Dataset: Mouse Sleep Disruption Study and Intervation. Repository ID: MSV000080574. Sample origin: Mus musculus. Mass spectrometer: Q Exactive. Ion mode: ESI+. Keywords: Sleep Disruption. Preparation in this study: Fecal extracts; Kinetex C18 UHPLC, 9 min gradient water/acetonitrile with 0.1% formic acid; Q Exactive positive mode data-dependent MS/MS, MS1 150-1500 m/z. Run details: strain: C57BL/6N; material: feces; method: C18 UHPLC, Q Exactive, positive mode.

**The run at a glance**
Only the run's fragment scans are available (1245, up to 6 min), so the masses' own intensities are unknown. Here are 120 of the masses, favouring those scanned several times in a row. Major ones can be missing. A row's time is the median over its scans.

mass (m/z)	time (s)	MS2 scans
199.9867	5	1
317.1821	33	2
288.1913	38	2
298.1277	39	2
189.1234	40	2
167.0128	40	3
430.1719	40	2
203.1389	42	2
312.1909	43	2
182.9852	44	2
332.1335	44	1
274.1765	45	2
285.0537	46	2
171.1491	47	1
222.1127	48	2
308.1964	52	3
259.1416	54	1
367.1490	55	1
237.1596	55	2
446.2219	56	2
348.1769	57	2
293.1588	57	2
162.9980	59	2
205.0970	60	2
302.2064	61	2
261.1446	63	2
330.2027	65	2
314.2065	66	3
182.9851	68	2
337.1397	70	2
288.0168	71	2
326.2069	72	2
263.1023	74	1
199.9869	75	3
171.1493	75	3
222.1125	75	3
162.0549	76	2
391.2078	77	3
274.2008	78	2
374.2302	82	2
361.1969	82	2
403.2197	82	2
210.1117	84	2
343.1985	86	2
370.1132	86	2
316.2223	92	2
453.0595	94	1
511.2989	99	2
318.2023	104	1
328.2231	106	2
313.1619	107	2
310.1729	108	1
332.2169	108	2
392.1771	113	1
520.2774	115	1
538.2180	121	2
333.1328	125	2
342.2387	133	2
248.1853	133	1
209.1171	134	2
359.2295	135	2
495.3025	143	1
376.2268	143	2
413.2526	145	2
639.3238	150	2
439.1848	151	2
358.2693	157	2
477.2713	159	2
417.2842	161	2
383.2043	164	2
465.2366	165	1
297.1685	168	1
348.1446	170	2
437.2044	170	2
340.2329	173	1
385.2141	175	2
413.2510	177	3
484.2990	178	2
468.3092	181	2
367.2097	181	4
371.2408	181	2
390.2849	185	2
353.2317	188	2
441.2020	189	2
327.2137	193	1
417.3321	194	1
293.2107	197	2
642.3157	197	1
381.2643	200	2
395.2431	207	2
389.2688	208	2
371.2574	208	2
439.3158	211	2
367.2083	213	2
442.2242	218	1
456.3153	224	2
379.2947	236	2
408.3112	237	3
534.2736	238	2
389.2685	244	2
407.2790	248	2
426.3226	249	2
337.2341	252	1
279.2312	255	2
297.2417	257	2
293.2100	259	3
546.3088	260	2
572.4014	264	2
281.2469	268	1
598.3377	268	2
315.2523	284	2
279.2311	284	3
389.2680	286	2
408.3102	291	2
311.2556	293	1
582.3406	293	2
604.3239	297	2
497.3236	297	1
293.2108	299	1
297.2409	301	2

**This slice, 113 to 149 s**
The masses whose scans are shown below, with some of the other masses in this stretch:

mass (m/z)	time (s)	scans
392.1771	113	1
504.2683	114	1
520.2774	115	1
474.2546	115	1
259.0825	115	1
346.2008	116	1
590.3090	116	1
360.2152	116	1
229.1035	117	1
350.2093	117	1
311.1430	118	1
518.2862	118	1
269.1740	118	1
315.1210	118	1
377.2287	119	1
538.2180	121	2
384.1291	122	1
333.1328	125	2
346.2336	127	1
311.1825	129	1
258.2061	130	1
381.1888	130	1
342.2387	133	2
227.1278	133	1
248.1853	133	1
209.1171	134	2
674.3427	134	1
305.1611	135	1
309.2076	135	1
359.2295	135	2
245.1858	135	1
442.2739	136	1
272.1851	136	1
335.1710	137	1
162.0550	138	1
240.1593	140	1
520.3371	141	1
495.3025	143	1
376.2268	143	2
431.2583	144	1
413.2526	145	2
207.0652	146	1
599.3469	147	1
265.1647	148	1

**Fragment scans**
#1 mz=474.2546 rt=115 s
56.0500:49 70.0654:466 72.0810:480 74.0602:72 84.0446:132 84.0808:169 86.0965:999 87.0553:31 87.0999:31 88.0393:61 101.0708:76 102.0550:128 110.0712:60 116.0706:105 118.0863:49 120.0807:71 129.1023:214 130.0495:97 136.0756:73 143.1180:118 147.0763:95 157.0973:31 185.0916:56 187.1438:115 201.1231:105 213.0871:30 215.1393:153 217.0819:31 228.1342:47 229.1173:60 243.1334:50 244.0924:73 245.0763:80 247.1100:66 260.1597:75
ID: Ion formula probably C20H36N5O8+.
Peak formulas, by exact mass:
  260.1597 = C11H22N3O4+
  245.0763 = C9H13N2O6+
  244.0924 = C9H14N3O5+
  243.1334 = C11H19N2O4+
  229.1173 = C10H17N2O4+
  228.1342 = C10H18N3O3+
  215.1393 = C10H19N2O3+
  201.1231 = C9H17N2O3+
  187.1438 = C9H19N2O2+
  185.0916 = C8H13N2O3+
  147.0763 = C5H11N2O3+
  143.1180 = C7H15N2O+
  136.0756 = C8H10NO+
  130.0495 = C5H8NO3+
  129.1023 = C6H13N2O+
  120.0807 = C8H10N+
  118.0863 = C5H12NO2+
  116.0706 = C5H10NO2+
  110.0712 = C5H8N3+
  102.0550 = C4H8NO2+
  101.0708 = C4H9N2O+
  88.0393 = C3H6NO2+
  86.0965 = C5H12N+
  84.0808 = C5H10N+
  84.0446 = C4H6NO+
  74.0602 = C3H8NO+
  72.0810 = C4H10N+
  70.0654 = C4H8N+
  56.0500 = C3H6N+

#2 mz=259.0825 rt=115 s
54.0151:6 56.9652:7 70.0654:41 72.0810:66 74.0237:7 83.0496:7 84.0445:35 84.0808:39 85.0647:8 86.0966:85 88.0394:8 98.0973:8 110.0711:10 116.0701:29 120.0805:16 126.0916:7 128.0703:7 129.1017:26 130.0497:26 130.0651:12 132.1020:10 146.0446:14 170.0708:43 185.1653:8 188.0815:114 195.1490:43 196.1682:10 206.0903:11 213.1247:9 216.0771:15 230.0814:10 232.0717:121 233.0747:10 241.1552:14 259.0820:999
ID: Ion formula probably C12H11N4O3+. This scan alone may not settle the call.

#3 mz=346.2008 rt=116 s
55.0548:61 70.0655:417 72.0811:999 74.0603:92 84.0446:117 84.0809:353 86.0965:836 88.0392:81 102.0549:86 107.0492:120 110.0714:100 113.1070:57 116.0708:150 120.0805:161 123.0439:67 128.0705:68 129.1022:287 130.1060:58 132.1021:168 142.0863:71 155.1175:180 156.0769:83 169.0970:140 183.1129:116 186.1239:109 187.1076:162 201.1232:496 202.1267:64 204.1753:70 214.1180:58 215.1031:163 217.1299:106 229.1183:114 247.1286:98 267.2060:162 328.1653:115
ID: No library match. No formula scored well. Fragments with one fitting formula: 132.1021 C6H14NO2+, 120.0805 C8H10N+, 116.0708 C5H10NO2+, 113.1070 C6H13N2+, 102.0549 C4H8NO2+, 88.0392 C3H6NO2+, 86.0965 C5H12N+, 84.0809 C5H10N+, 84.0446 C4H6NO+, 74.0603 C3H8NO+, 72.0811 C4H10N+, 70.0655 C4H8N+, 55.0548 C4H7+. Possible markers: 120.0805 (phenylalanine immonium), 86.0965 (leucine or isoleucine immonium), 84.0809 (lysine or pipecolate immonium).

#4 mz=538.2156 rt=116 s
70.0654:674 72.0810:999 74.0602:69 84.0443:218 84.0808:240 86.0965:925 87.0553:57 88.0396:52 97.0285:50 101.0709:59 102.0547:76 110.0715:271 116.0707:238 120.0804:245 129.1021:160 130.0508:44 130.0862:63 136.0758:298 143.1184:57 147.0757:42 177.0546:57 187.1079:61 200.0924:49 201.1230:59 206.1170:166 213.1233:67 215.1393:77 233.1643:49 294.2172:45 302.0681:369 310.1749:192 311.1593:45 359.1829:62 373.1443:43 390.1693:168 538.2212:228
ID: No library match. No formula scored well. Fragments with one fitting formula: 143.1184 C7H15N2O+, 120.0804 C8H10N+, 116.0707 C5H10NO2+, 102.0547 C4H8NO2+, 101.0709 C4H9N2O+, 88.0396 C3H6NO2+, 87.0553 C3H7N2O+, 86.0965 C5H12N+, 84.0808 C5H10N+, 84.0443 C4H6NO+, 74.0602 C3H8NO+, 72.0810 C4H10N+, 70.0654 C4H8N+. Possible markers: 120.0804 (phenylalanine immonium), 86.0965 (leucine or isoleucine immonium), 84.0808 (lysine or pipecolate immonium).

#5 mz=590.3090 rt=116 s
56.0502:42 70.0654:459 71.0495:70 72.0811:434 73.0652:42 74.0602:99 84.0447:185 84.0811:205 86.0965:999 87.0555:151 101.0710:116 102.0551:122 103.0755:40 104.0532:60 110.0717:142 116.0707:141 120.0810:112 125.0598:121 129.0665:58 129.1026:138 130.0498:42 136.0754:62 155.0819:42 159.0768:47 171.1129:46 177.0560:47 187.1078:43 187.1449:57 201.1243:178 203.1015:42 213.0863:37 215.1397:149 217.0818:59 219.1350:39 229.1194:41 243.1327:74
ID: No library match. No formula scored well. Fragments with one fitting formula: 129.1026 C6H13N2O+, 120.0810 C8H10N+, 116.0707 C5H10NO2+, 102.0551 C4H8NO2+, 101.0710 C4H9N2O+, 87.0555 C3H7N2O+, 86.0965 C5H12N+, 84.0811 C5H10N+, 84.0447 C4H6NO+, 74.0602 C3H8NO+, 72.0811 C4H10N+, 71.0495 C4H7O+, 70.0654 C4H8N+. Possible markers: 86.0965 (leucine or isoleucine immonium), 84.0811 (lysine or pipecolate immonium), 84.0447 (glutamate or glutamine fragment).

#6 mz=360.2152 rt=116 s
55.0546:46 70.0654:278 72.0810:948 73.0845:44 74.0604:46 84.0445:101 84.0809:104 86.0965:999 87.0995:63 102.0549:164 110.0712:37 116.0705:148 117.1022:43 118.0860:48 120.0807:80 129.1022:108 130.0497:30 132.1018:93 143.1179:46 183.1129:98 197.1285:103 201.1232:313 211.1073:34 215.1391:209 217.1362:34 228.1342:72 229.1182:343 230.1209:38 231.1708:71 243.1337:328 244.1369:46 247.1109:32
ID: Ion formula probably C16H30N3O6+. This scan alone may not settle the call.
Peak formulas, by exact mass:
  243.1337 = C11H19N2O4+ (C5H11NO2 lost)
  231.1708 = C11H23N2O3+ (C5H7NO3 lost)
  229.1182 = C10H17N2O4+ (C6H13NO2 lost)
  228.1342 = C10H18N3O3+ (C6H12O3 lost)
  215.1391 = C10H19N2O3+ (C6H11NO3 lost)
  201.1232 = C9H17N2O3+ (C7H13NO3 lost)
  197.1285 = C10H17N2O2+ (C6H13NO4 lost)
  183.1129 = C9H15N2O2+ (C7H15NO4 lost)
  143.1179 = C7H15N2O+
  132.1018 = C6H14NO2+
  129.1022 = C6H13N2O+
  120.0807 = C8H10N+
  118.0860 = C5H12NO2+
  117.1022 = C5H13N2O+
  116.0705 = C5H10NO2+
  102.0549 = C4H8NO2+
  86.0965 = C5H12N+
  84.0809 = C5H10N+
  84.0445 = C4H6NO+
  74.0604 = C3H8NO+
  72.0810 = C4H10N+
  70.0654 = C4H8N+
  55.0546 = C4H7+

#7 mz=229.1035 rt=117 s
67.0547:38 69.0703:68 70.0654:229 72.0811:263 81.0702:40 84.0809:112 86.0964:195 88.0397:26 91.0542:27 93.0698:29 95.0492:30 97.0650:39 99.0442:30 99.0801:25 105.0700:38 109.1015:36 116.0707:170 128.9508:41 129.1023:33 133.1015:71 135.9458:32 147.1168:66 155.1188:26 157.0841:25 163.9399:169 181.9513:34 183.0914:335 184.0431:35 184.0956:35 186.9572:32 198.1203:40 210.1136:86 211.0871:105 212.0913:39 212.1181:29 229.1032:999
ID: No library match. No formula scored well. Fragments with one fitting formula: 105.0700 C8H9+, 93.0698 C7H9+, 91.0542 C7H7+, 69.0703 C5H9+, 67.0547 C5H7+.

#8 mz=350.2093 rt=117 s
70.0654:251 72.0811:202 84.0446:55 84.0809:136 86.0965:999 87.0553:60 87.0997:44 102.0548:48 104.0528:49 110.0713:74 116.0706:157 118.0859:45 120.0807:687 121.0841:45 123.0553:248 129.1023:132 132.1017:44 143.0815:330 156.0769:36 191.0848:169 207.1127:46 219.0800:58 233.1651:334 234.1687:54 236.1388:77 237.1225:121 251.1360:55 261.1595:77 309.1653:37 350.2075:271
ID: Tentatively Leu-Ala-Phe, CC(C)CC(N)C(=O)NC(C)C(=O)NC(Cc1ccccc1)C(=O)O or a related isomer (C18H27N3O4, [M+H]+). Class: Polypeptides.
Peak formulas, by exact mass:
  350.2075 = C18H28N3O4+ precursor
  261.1595 = C15H21N2O2+ (C3H7NO2 lost)
  237.1225 = C12H17N2O3+ (C6H11NO lost)
  236.1388 = C12H18N3O2+ (C6H10O2 lost)
  233.1651 = C14H21N2O+ (C4H7NO3 lost)
  207.1127 = C11H15N2O2+ (C7H13NO2 lost)
  191.0848 = C15H11+
  143.0815 = C6H11N2O2+
  132.1017 = C6H14NO2+
  129.1023 = C6H13N2O+
  123.0553 = C6H7N2O+
  120.0807 = C8H10N+
  118.0859 = C5H12NO2+
  116.0706 = C5H10NO2+
  110.0713 = C5H8N3+
  102.0548 = C4H8NO2+
  87.0553 = C3H7N2O+
  86.0965 = C5H12N+
  84.0809 = C5H10N+
  84.0446 = C4H6NO+
  72.0811 = C4H10N+
  70.0654 = C4H8N+

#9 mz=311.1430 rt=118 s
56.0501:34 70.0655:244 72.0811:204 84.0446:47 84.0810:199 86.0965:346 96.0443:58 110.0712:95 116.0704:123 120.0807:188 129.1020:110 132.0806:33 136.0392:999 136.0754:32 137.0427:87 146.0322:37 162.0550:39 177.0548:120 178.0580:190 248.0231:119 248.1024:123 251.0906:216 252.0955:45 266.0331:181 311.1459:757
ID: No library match. No formula scored well. Fragments with one fitting formula: 120.0807 C8H10N+, 116.0704 C5H10NO2+, 86.0965 C5H12N+, 84.0810 C5H10N+, 72.0811 C4H10N+, 70.0655 C4H8N+. Possible markers: 120.0807 (phenylalanine immonium), 86.0965 (leucine or isoleucine immonium), 84.0810 (lysine or pipecolate immonium).

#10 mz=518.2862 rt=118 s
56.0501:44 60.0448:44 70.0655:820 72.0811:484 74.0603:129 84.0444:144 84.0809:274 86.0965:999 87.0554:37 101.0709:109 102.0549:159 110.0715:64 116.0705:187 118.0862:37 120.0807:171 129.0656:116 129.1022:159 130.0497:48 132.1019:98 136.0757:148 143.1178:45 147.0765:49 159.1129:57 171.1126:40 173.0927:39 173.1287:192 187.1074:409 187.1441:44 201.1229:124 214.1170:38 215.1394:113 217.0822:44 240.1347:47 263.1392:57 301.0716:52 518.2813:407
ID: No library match. Formula candidates: C27H40N3O7+, score 0.09. Fragments with one fitting formula: 129.0656 C5H9N2O2+, 120.0807 C8H10N+, 116.0705 C5H10NO2+, 102.0549 C4H8NO2+, 101.0709 C4H9N2O+, 86.0965 C5H12N+, 84.0809 C5H10N+, 84.0444 C4H6NO+, 74.0603 C3H8NO+, 72.0811 C4H10N+, 70.0655 C4H8N+. Possible markers: 120.0807 (phenylalanine immonium), 86.0965 (leucine or isoleucine immonium), 84.0809 (lysine or pipecolate immonium).

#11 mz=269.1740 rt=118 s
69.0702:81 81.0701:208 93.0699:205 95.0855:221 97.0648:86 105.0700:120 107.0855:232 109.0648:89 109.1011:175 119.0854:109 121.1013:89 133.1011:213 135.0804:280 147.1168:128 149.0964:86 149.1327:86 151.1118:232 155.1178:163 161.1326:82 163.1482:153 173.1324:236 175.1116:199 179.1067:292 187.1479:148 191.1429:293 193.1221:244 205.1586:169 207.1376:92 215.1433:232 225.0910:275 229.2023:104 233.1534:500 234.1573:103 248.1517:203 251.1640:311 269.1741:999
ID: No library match. No formula scored well. Neutral losses: H2O to 251.1640, 2 H2O to 233.1534, 3 H2O to 215.1433, CH2O2 + H2O to 205.1586. Fragments with one fitting formula: 163.1482 C12H19+, 161.1326 C12H17+, 149.1327 C11H17+, 149.0964 C10H13O+, 147.1168 C11H15+, 133.1011 C10H13+, 121.1013 C9H13+, 119.0854 C9H11+, 109.1011 C8H13+, 107.0855 C8H11+, 105.0700 C8H9+, 95.0855 C7H11+, 93.0699 C7H9+, 81.0701 C6H9+, 69.0702 C5H9+.

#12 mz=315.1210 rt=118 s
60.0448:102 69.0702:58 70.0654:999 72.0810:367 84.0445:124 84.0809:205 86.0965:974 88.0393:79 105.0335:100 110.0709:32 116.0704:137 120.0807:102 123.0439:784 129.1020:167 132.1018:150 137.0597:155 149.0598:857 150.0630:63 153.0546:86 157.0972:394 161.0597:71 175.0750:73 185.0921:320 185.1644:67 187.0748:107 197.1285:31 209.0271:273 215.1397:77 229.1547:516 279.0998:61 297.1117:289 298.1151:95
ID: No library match. Formula candidates: C13H20ClN4O3+, score 0.09. Neutral losses: H2O to 297.1117. Fragments with one fitting formula: 120.0807 C8H10N+, 116.0704 C5H10NO2+, 88.0393 C3H6NO2+, 86.0965 C5H12N+, 84.0809 C5H10N+, 84.0445 C4H6NO+, 72.0810 C4H10N+, 70.0654 C4H8N+, 69.0702 C5H9+, 60.0448 C2H6NO+. Possible markers: 86.0965 (leucine or isoleucine immonium), 84.0809 (lysine or pipecolate immonium), 70.0654 (proline immonium).

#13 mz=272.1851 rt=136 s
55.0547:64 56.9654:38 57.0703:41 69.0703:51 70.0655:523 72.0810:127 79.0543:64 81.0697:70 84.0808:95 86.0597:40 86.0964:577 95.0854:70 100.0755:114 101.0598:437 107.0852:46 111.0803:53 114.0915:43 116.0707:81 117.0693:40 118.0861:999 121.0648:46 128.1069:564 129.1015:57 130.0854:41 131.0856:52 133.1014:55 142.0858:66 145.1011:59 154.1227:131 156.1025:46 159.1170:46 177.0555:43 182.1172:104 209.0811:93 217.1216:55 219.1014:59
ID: Likely formula C14H25NO4 ([M+H]+, ion C14H26NO4+). Class: Carboxylic acids and derivatives.
Peak formulas, by exact mass:
  182.1172 = C10H16NO2+ (C4H10O2 lost)
  159.1170 = C12H15+
  156.1025 = C8H14NO2+ (C6H12O2 lost)
  154.1227 = C9H16NO+ (C5H10O3 lost)
  145.1011 = C11H13+
  142.0858 = C7H12NO2+ (C7H14O2 lost)
  133.1014 = C10H13+
  131.0856 = C10H11+
  130.0854 = C6H12NO2+ (C8H14O2 lost)
  128.1069 = C7H14NO+ (C7H12O3 lost)
  121.0648 = C8H9O+
  118.0861 = C5H12NO2+ (C9H14O2 lost)
  117.0693 = C9H9+
  116.0707 = C5H10NO2+ (C9H16O2 lost)
  114.0915 = C6H12NO+ (C8H14O3 lost)
  111.0803 = C7H11O+ (C7H15NO3 lost)
  107.0852 = C8H11+ (C6H15NO4 lost)
  101.0598 = C5H9O2+ (C9H17NO2 lost)
  100.0755 = C5H10NO+ (C9H16O3 lost)
  95.0854 = C7H11+ (C7H15NO4 lost)
  86.0964 = C5H12N+ (C9H14O4 lost)
  86.0597 = C4H8NO+ (C10H18O3 lost)
  84.0808 = C5H10N+ (C9H16O4 lost)
  81.0697 = C6H9+ (C8H17NO4 lost)
  79.0543 = C6H7+ (C8H19NO4 lost)
  72.0810 = C4H10N+
  70.0655 = C4H8N+
  69.0703 = C5H9+
  57.0703 = C4H9+
  55.0547 = C4H7+

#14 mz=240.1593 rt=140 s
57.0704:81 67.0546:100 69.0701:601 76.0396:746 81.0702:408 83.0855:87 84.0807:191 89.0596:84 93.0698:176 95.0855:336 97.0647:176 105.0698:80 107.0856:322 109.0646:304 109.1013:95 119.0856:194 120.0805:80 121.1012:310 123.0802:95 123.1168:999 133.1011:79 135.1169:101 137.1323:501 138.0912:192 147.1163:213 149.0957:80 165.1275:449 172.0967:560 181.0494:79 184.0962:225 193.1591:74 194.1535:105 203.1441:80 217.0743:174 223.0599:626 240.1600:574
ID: Likely formula C13H21NO3 ([M+H]+, ion C13H22NO3+). Class: Carboxylic acids and derivatives.
Peak formulas, by exact mass:
  240.1600 = C13H22NO3+ precursor
  194.1535 = C12H20NO+ (CH2O2 lost)
  184.0962 = C9H14NO3+ (C4H8 lost)
  172.0967 = C8H14NO3+ (C5H8 lost)
  165.1275 = C11H17O+ (C2H5NO2 lost)
  149.0957 = C10H13O+ (C3H9NO2 lost)
  147.1163 = C11H15+ (C2H7NO3 lost)
  138.0912 = C8H12NO+ (C5H10O2 lost)
  137.1323 = C10H17+ (C3H5NO3 lost)
  135.1169 = C10H15+ (C3H7NO3 lost)
  133.1011 = C10H13+ (C3H9NO3 lost)
  123.1168 = C9H15+ (C4H7NO3 lost)
  123.0802 = C8H11O+ (C5H11NO2 lost)
  121.1012 = C9H13+ (C4H9NO3 lost)
  120.0805 = C8H10N+ (C5H12O3 lost)
  119.0856 = C9H11+ (C4H11NO3 lost)
  109.1013 = C8H13+ (C5H9NO3 lost)
  109.0646 = C7H9O+ (C6H13NO2 lost)
  107.0856 = C8H11+ (C5H11NO3 lost)
  105.0698 = C8H9+ (C5H13NO3 lost)
  97.0647 = C6H9O+ (C7H13NO2 lost)
  95.0855 = C7H11+ (C6H11NO3 lost)
  93.0698 = C7H9+ (C6H13NO3 lost)
  84.0807 = C5H10N+ (C8H12O3 lost)
  83.0855 = C6H11+ (C7H11NO3 lost)
  81.0702 = C6H9+ (C7H13NO3 lost)
  76.0396 = C2H6NO2+ (C11H16O lost)
  69.0701 = C5H9+ (C8H13NO3 lost)
  67.0546 = C5H7+ (C8H15NO3 lost)
  57.0704 = C4H9+ (C9H13NO3 lost)
Candidates for C13H21NO3 [M+H]+, with the chance of each:
  CC(C)=CCCC(C)=CCC(=O)NCC(=O)O (in silico) (10%)
  C=C(C)C(CC=C(C)C)CC(=O)NCC(=O)O (in silico) (4%)
  other (86%)

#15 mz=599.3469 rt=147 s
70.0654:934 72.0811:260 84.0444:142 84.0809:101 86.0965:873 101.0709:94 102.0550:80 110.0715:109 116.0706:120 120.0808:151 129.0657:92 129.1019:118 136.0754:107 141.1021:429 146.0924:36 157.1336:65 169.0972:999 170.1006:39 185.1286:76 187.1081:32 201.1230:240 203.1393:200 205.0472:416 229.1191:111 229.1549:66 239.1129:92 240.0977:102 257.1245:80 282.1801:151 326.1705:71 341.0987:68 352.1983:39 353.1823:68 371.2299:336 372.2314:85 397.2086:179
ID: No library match. No formula scored well. Fragments with one fitting formula: 129.0657 C5H9N2O2+, 120.0808 C8H10N+, 116.0706 C5H10NO2+, 102.0550 C4H8NO2+, 101.0709 C4H9N2O+, 86.0965 C5H12N+, 84.0809 C5H10N+, 84.0444 C4H6NO+, 72.0811 C4H10N+, 70.0654 C4H8N+. Possible markers: 120.0808 (phenylalanine immonium), 86.0965 (leucine or isoleucine immonium), 70.0654 (proline immonium).

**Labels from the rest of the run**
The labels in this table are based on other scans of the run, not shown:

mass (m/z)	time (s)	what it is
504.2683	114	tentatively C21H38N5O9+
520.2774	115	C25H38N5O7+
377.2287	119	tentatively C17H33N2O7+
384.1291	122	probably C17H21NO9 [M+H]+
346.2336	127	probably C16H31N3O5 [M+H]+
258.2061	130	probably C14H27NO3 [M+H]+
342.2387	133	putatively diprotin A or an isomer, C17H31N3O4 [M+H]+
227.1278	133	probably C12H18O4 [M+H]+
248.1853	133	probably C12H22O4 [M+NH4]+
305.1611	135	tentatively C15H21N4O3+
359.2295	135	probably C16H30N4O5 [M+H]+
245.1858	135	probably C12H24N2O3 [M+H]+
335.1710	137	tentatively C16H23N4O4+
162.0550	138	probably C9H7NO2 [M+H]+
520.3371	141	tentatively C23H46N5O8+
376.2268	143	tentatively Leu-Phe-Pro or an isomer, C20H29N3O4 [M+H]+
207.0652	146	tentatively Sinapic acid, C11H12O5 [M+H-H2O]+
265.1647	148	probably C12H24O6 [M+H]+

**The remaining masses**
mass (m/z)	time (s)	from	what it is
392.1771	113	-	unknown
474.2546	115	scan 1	tentatively C20H36N5O8+
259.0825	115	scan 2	tentatively C12H11N4O3+
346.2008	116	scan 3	unknown
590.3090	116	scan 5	unknown
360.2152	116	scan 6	tentatively C16H30N3O6+
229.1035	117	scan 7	unknown
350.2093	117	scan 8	tentatively Leu-Ala-Phe or an isomer, C18H27N3O4 [M+H]+
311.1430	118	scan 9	unknown
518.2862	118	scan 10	unknown
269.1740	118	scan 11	unknown
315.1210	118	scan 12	unknown
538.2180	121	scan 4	unknown
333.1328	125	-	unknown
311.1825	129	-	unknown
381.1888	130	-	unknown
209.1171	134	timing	probably [M+H-H2O]+ of the molecule that gives 227.1278 (C12H18O4)
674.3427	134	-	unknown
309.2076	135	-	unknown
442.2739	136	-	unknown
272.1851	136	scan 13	probably C14H25NO4 [M+H]+
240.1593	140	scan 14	probably C13H21NO3 [M+H]+
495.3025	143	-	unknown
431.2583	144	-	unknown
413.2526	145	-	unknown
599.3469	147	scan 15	unknown

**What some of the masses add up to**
- At 133 s, 2 masses probably come from one molecule, C12H18O4: 227.1278 [M+H]+ and 209.1171 [M+H-H2O]+.